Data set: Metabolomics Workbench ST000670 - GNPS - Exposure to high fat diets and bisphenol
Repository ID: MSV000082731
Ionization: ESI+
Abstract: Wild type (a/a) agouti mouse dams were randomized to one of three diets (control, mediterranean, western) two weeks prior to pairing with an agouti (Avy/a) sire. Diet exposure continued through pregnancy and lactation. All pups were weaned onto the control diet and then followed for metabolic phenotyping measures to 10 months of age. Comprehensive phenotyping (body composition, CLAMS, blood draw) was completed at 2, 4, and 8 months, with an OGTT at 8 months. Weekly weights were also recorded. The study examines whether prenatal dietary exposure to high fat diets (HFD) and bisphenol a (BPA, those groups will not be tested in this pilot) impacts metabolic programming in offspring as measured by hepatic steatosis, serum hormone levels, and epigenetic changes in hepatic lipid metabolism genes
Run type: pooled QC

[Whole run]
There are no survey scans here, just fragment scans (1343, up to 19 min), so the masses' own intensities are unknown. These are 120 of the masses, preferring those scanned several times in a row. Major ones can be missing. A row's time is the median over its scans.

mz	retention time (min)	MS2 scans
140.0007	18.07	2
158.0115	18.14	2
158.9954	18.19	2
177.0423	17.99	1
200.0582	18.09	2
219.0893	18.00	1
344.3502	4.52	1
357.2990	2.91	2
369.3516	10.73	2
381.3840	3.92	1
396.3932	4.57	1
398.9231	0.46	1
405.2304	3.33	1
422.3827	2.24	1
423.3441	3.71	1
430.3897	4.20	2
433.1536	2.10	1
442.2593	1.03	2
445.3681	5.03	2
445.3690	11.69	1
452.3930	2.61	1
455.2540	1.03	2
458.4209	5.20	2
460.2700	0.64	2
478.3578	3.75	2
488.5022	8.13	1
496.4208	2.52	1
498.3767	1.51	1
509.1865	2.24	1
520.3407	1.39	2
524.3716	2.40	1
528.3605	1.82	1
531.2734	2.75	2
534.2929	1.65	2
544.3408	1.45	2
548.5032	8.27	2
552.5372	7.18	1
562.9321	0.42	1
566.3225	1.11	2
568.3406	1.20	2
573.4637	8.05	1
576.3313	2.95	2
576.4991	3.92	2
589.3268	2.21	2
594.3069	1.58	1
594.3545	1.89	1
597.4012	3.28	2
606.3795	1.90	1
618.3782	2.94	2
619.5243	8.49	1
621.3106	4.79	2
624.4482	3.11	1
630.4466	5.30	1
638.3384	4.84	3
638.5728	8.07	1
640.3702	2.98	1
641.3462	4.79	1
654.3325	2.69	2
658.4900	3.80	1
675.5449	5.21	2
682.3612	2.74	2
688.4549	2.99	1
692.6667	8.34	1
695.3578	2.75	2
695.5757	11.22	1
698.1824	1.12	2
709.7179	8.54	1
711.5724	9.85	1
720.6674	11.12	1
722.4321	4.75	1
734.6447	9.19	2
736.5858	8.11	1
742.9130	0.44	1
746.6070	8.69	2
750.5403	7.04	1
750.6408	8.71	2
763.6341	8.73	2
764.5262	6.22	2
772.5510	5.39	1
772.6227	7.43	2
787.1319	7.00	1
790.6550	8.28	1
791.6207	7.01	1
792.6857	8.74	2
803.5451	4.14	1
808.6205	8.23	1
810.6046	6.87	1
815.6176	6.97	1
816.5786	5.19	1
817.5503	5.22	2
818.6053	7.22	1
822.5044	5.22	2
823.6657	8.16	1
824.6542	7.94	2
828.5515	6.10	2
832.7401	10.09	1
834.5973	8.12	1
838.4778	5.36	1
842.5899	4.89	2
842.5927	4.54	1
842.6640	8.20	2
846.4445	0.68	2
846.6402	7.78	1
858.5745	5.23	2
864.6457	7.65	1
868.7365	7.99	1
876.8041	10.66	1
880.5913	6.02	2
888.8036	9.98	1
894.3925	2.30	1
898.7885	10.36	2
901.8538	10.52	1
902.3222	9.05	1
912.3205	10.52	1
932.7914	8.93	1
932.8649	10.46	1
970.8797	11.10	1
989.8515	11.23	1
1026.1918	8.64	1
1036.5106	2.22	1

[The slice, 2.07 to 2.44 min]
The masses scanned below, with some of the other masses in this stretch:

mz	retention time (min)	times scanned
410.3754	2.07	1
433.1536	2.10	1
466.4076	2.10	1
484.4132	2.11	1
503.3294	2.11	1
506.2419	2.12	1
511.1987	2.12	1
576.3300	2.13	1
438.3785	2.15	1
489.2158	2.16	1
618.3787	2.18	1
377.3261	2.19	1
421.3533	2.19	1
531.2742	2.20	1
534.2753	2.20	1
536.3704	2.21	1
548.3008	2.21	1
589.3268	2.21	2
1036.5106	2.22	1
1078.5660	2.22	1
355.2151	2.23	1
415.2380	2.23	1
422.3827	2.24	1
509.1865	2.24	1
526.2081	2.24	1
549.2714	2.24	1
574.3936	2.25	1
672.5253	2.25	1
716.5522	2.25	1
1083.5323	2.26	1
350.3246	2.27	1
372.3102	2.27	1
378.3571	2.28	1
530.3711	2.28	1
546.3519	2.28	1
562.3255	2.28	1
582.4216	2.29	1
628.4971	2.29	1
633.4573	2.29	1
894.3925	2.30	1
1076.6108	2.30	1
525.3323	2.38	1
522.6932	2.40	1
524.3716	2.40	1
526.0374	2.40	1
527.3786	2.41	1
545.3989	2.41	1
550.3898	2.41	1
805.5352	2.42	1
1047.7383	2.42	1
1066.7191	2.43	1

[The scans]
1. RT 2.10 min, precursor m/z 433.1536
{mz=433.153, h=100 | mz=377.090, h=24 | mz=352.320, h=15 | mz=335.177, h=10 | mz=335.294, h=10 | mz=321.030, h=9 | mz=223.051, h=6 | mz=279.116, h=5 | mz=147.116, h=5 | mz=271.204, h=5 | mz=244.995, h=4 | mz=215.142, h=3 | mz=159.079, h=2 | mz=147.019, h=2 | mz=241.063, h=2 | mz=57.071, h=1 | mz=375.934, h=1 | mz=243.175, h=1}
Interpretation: Neutral losses: C4H8 to 377.090, H3PO4 to 335.177.

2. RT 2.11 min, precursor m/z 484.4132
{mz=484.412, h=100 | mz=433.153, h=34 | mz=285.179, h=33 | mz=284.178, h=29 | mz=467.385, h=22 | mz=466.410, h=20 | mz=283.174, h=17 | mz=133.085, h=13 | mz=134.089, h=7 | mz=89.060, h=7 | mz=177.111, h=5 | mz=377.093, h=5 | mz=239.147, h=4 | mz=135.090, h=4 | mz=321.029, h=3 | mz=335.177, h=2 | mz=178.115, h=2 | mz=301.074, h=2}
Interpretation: Ion formula probably C25H56NO7+. The selected precursor is its M+2 isotope peak.

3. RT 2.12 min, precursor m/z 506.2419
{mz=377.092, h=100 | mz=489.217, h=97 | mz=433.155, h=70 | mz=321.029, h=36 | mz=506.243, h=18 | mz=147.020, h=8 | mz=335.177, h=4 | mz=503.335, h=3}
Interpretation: Ion C23H42NO7P2+, likely [M+NH4]+ of C23H38O7P2; structure open.
Chance of each structure for C23H38O7P2 [M+NH4]+: CC(C)(C)c1cc(C(C)(C)C)c(OP2OCC3(CO2)COP(=O)(O)OC3)c(C(C)(C)C)c1 (in silico), p=0.18; none of these, p=0.82
Assigned peaks: 147.020 C5H8O3P+; 321.029 C11H15O7P2+; 377.092 C15H23O7P2+; 433.155 C19H31O7P2+ (C4H11N lost); 489.217 C23H39O7P2+ (NH3 lost); 506.243 C23H42NO7P2+ (precursor)

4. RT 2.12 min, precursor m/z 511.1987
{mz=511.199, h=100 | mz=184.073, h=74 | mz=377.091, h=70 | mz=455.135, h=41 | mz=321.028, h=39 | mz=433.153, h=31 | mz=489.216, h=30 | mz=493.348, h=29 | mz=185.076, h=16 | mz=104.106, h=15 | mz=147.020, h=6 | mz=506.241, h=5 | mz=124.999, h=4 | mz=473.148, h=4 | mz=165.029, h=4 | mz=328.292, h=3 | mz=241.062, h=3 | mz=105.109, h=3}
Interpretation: Comes out with scan 3, and the two masses fit one molecule, C23H38O7P2, as [M+NH4]+ there and [M+Na]+ here. Going by this scan only: Neutral losses: C4H8 to 455.135, C6H6 to 433.153. Small ions: 104.106 C5H14NO+.

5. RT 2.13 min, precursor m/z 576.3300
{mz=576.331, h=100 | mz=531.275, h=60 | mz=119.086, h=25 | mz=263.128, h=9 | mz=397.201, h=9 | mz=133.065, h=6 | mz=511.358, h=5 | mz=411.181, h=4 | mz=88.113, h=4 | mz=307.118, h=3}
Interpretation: Neutral losses: C2H7N to 531.275. Small ions: 119.086 C9H11+, 88.113 C5H14N+. Candidate ion formulas, none certain: C28H51NO9P+, score 0.37.

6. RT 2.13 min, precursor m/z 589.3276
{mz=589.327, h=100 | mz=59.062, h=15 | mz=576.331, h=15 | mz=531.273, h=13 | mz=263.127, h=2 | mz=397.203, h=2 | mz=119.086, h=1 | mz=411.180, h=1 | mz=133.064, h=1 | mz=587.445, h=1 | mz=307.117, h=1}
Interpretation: Ion formula probably C35H45N2O6+. Another ion of the same compound would help confirm this.

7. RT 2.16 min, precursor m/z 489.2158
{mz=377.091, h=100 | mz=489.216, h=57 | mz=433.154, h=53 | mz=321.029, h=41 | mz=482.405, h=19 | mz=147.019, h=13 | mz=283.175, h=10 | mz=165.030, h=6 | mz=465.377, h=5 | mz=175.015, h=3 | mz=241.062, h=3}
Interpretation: Comes out with scan 3, and together they fit one molecule, C23H38O7P2, as [M+NH4]+ there and [M+H]+ here. So this ion is probably C23H39O7P2+.
Assigned peaks: 165.030 C5H10O4P+; 321.029 C11H15O7P2+; 377.091 C15H23O7P2+; 433.154 C19H31O7P2+ (C4H8 lost); 489.216 C23H39O7P2+ (precursor)

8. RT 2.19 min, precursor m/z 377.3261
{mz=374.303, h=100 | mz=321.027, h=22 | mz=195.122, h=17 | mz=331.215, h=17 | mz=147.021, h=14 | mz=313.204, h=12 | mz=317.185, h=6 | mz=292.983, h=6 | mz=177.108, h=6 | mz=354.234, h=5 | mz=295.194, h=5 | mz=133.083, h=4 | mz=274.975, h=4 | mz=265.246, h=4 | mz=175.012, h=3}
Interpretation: Ion C21H45O5+, likely [M+H]+ of C21H44O5; structure open.

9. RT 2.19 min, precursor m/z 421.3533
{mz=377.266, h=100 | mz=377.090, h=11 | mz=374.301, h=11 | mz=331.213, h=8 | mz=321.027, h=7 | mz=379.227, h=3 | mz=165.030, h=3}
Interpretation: Ion formula probably C23H49O6+. A better scan would help confirm this. Much of the strong signal is not assigned to this ion.

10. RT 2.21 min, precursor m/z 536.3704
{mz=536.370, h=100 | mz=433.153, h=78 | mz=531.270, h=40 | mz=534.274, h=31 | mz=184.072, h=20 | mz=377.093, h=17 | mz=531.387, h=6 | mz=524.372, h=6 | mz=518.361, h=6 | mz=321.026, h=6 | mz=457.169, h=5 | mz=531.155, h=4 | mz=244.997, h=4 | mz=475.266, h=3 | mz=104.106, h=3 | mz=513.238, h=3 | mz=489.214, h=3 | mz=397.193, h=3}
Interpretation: Composition C27H55NO7P+; not identified further. A better scan would help confirm this. Much of the strong signal is not assigned to this ion.

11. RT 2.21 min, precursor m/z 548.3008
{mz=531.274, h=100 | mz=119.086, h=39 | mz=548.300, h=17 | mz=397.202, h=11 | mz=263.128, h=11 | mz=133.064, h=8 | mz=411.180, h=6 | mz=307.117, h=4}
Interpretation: Ion C33H42NO6+, likely [M+NH4]+ of C33H38O6; structure open.
Assigned peaks: 119.086 C9H11+; 133.064 C9H9O+; 263.128 C15H19O4+; 307.117 C16H19O6+; 397.202 C24H29O5+; 411.180 C24H27O6+; 531.274 C33H39O6+ (NH3 lost); 548.300 C33H42NO6+ (precursor)

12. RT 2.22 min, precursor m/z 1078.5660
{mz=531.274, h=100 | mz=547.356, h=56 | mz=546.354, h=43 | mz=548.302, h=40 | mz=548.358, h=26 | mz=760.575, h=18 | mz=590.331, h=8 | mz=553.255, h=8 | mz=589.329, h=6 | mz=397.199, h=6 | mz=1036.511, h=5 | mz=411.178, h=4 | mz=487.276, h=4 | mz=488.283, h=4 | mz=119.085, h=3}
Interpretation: Comes out with scan 11, and the two masses fit one molecule, C33H38O6, as [M+NH4]+ there and [2M+NH4]+ here. So this ion is probably C66H80NO12+.

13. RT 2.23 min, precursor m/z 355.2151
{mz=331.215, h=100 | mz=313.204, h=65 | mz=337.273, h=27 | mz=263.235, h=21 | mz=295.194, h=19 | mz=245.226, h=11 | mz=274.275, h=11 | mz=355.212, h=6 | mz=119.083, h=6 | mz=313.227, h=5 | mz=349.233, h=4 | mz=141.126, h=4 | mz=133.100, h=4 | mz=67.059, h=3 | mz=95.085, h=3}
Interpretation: Neutral losses: C2H2O to 313.204, C2H4O2 to 295.194.

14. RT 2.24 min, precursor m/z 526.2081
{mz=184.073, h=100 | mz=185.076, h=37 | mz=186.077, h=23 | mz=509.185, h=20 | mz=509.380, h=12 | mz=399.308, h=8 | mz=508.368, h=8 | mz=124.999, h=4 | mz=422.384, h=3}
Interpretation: Unknown.

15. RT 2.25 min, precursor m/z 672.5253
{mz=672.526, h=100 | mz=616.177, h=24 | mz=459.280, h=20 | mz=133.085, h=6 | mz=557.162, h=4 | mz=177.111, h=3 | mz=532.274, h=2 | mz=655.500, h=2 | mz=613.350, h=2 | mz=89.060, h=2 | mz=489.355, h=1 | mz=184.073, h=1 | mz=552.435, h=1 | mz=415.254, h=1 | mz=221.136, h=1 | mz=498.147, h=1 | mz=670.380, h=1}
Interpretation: Ion C34H74NO11+, likely [M+NH4]+ of C34H70O11; structure open.

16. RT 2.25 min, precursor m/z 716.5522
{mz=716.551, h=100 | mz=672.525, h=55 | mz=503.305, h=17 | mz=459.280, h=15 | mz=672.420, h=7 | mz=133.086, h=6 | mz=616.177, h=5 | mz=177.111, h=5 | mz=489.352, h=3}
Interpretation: Ion formula probably C36H78NO12+.

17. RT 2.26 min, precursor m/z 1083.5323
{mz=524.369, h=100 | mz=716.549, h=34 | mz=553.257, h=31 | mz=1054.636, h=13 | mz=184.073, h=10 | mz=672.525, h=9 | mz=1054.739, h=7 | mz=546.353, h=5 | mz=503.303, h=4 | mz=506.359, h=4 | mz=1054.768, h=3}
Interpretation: Ion formula probably C66H76NaO12+. Another ion of the same compound would help confirm this. Much of the strong signal is not assigned to this ion.

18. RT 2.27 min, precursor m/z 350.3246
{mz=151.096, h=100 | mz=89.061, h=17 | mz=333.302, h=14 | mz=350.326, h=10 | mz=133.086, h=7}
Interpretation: [M+NH4]+ of C19H40O4; probably 2-[2-(2-tridecoxyethoxy)ethoxy]ethanol, CCCCCCCCCCCCCOCCOCCOCCO or a near isomer. Likely class: Organooxygen compounds.
Assigned peaks: 151.096 C6H15O4+; 333.302 C19H41O4+ (NH3 lost); 350.326 C19H44NO4+ (precursor)

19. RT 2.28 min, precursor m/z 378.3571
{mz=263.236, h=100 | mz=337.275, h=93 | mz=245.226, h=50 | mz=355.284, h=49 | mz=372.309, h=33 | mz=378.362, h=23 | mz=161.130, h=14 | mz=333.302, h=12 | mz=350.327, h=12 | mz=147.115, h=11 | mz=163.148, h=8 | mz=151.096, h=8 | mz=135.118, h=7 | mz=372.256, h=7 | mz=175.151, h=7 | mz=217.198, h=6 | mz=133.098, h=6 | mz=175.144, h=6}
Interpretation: Ion formula probably C21H48NO4+. A better scan would help confirm this.

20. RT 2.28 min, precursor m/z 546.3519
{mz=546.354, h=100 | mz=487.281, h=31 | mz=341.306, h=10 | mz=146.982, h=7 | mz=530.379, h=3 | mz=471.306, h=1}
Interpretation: Probably LPC 18:0, C26H54NO7P, as [M+Na]+.
Assigned peaks: 146.982 C2H5NaO4P+; 341.306 C21H41O3+; 487.281 C23H45NaO7P+ (C3H9N lost); 546.354 C26H54NNaO7P+ (precursor)

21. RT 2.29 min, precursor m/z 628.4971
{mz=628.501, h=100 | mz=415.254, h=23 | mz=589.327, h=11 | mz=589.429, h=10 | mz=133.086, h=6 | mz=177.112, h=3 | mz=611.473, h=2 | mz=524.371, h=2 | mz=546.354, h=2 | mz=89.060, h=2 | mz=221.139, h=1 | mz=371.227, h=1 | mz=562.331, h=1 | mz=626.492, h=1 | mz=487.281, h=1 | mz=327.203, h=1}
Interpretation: [M+NH4]+ of C32H66O10; a weak lead is CCCCCCCCCCCCCCOCCOCCOCCOCCOCCOCCOCCOCCOCCO or something close to it. Likely class: Organooxygen compounds.
Chance of each structure for C32H66O10 [M+NH4]+: CCCCCCCCCCCCCCOCCOCCOCCOCCOCCOCCOCCOCCOCCO, p=0.36; CCCCCCCCCCCCC(C)OCCOCCOCCOCCOCCOCCOCCOCCOCCO (in silico), p=0.04; none of these, p=0.60
Assigned peaks: 89.060 C4H9O2+; 133.086 C6H13O3+; 177.112 C8H17O4+; 221.139 C10H21O5+; 371.227 C16H35O9+; 415.254 C18H39O10+; 611.473 C32H67O10+ (NH3 lost); 628.501 C32H70NO10+ (precursor)

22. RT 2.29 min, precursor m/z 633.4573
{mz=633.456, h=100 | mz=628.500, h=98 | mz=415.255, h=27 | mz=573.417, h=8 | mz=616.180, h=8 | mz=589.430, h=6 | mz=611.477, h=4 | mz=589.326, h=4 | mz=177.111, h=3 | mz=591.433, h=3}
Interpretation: Elutes with scan 21, and the two masses fit one molecule, C32H66O10, as [M+NH4]+ there and [M+Na]+ here. That would make the ion C32H66NaO10+.

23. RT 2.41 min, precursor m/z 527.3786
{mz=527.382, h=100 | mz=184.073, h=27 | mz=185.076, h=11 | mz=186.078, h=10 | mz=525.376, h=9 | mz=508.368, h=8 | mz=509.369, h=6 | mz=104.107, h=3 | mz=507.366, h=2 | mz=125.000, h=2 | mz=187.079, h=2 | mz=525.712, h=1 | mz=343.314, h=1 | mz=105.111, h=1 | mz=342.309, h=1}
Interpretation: Neutral losses: H2O to 509.369. Small ions: 104.107 C5H14NO+. Candidate ion formulas, none certain: C25H56N2O7P+, score 0.14.

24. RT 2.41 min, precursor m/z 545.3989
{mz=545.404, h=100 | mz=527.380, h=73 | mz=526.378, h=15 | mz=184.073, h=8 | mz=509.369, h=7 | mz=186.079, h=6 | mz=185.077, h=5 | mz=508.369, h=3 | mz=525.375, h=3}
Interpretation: Ion formula probably C28H58NaO8+. Another ion of the same compound would help confirm this.

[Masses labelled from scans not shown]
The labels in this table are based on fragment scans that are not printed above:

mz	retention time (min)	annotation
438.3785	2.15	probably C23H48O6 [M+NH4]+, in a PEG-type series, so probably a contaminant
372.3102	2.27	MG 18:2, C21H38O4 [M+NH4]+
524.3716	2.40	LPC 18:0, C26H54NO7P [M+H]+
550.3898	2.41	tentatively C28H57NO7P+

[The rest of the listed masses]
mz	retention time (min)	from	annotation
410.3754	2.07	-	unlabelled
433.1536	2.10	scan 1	unlabelled
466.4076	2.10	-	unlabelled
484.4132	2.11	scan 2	perhaps an isotope peak of C25H56NO7+
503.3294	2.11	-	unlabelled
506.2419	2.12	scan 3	probably C23H38O7P2 [M+NH4]+
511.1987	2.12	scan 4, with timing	probably [M+Na]+ of the molecule that gives 506.2419 (C23H38O7P2)
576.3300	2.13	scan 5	unlabelled
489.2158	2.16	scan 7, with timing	probably [M+H]+ of the molecule that gives 506.2419 (C23H38O7P2)
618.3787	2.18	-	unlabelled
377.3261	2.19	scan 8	probably C21H44O5 [M+H]+
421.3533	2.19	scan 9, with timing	probably [M+H]+ of the molecule that gives 438.3785 (C23H48O6), in a PEG-type series, so probably a contaminant
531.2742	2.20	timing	probably [M+H]+ of the molecule that gives 548.3008 (C33H38O6)
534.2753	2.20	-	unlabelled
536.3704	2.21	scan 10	probably C27H55NO7P+ (the spectrum may be mixed)
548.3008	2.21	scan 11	probably C33H38O6 [M+NH4]+
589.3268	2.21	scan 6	tentatively C35H45N2O6+
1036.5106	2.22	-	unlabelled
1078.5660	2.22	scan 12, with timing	probably [2M+NH4]+ of the molecule that gives 548.3008 (C33H38O6)
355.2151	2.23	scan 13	unlabelled
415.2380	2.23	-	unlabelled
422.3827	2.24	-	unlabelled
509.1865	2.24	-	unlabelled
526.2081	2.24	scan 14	unlabelled
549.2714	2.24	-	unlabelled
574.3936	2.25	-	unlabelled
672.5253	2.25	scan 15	probably C34H70O11 [M+NH4]+
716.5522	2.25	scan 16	tentatively C36H78NO12+
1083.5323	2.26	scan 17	tentatively C66H76NaO12+ (the spectrum may be mixed)
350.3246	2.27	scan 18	likely 2-[2-(2-tridecoxyethoxy)ethoxy]ethanol or an isomer, C19H40O4 [M+NH4]+, usually a lab contaminant
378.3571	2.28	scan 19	tentatively C21H48NO4+
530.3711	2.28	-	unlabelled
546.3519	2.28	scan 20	likely LPC 18:0, C26H54NO7P [M+Na]+
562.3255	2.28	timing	probably [M+K]+ of the molecule that gives 546.3519 (likely LPC 18:0)
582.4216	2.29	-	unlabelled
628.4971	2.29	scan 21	tentatively CCCCCCCCCCCCCCOCCOCCOCCOCCOCCOCCOCCOCCOCCO or an isomer, C32H66O10 [M+NH4]+, usually a lab contaminant
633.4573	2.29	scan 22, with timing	probably [M+Na]+ of the molecule that gives 628.4971 (tentatively CCCCCCCCCCCCCCOCCOCCOCCOCCOCCOCCOCCOCCOCCO or an isomer), usually a lab contaminant
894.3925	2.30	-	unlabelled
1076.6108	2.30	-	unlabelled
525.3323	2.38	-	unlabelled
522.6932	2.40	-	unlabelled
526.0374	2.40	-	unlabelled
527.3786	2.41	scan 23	unlabelled
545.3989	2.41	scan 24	tentatively C28H58NaO8+
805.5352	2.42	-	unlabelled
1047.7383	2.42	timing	probably [2M+H]+ of the molecule that gives 524.3716 (LPC 18:0)
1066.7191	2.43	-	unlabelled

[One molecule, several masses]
- At 2.12 min, 3 masses probably come from one molecule, C23H38O7P2: 506.2419 [M+NH4]+, 489.2158 [M+H]+ and 511.1987 [M+Na]+.
- At 2.15 min, 2 masses probably come from one molecule, C23H48O6, in a PEG-type series, so probably a contaminant: 438.3785 [M+NH4]+ and 421.3533 [M+H]+.
- At 2.21 min, 3 masses probably come from one molecule, C33H38O6: 548.3008 [M+NH4]+, 531.2742 [M+H]+ and 1078.5660 [2M+NH4]+.
- At 2.28 min, 2 masses probably come from one molecule, likely LPC 18:0 (C26H54NO7P): 546.3519 [M+Na]+ and 562.3255 [M+K]+.
- At 2.29 min, 2 masses probably come from one molecule, tentatively CCCCCCCCCCCCCCOCCOCCOCCOCCOCCOCCOCCOCCOCCO or an isomer (C32H66O10), usually a lab contaminant: 628.4971 [M+NH4]+ and 633.4573 [M+Na]+.
- At 2.40 min, 2 masses probably come from one molecule, LPC 18:0 (C26H54NO7P): 524.3716 [M+H]+ and 1047.7383 [2M+H]+.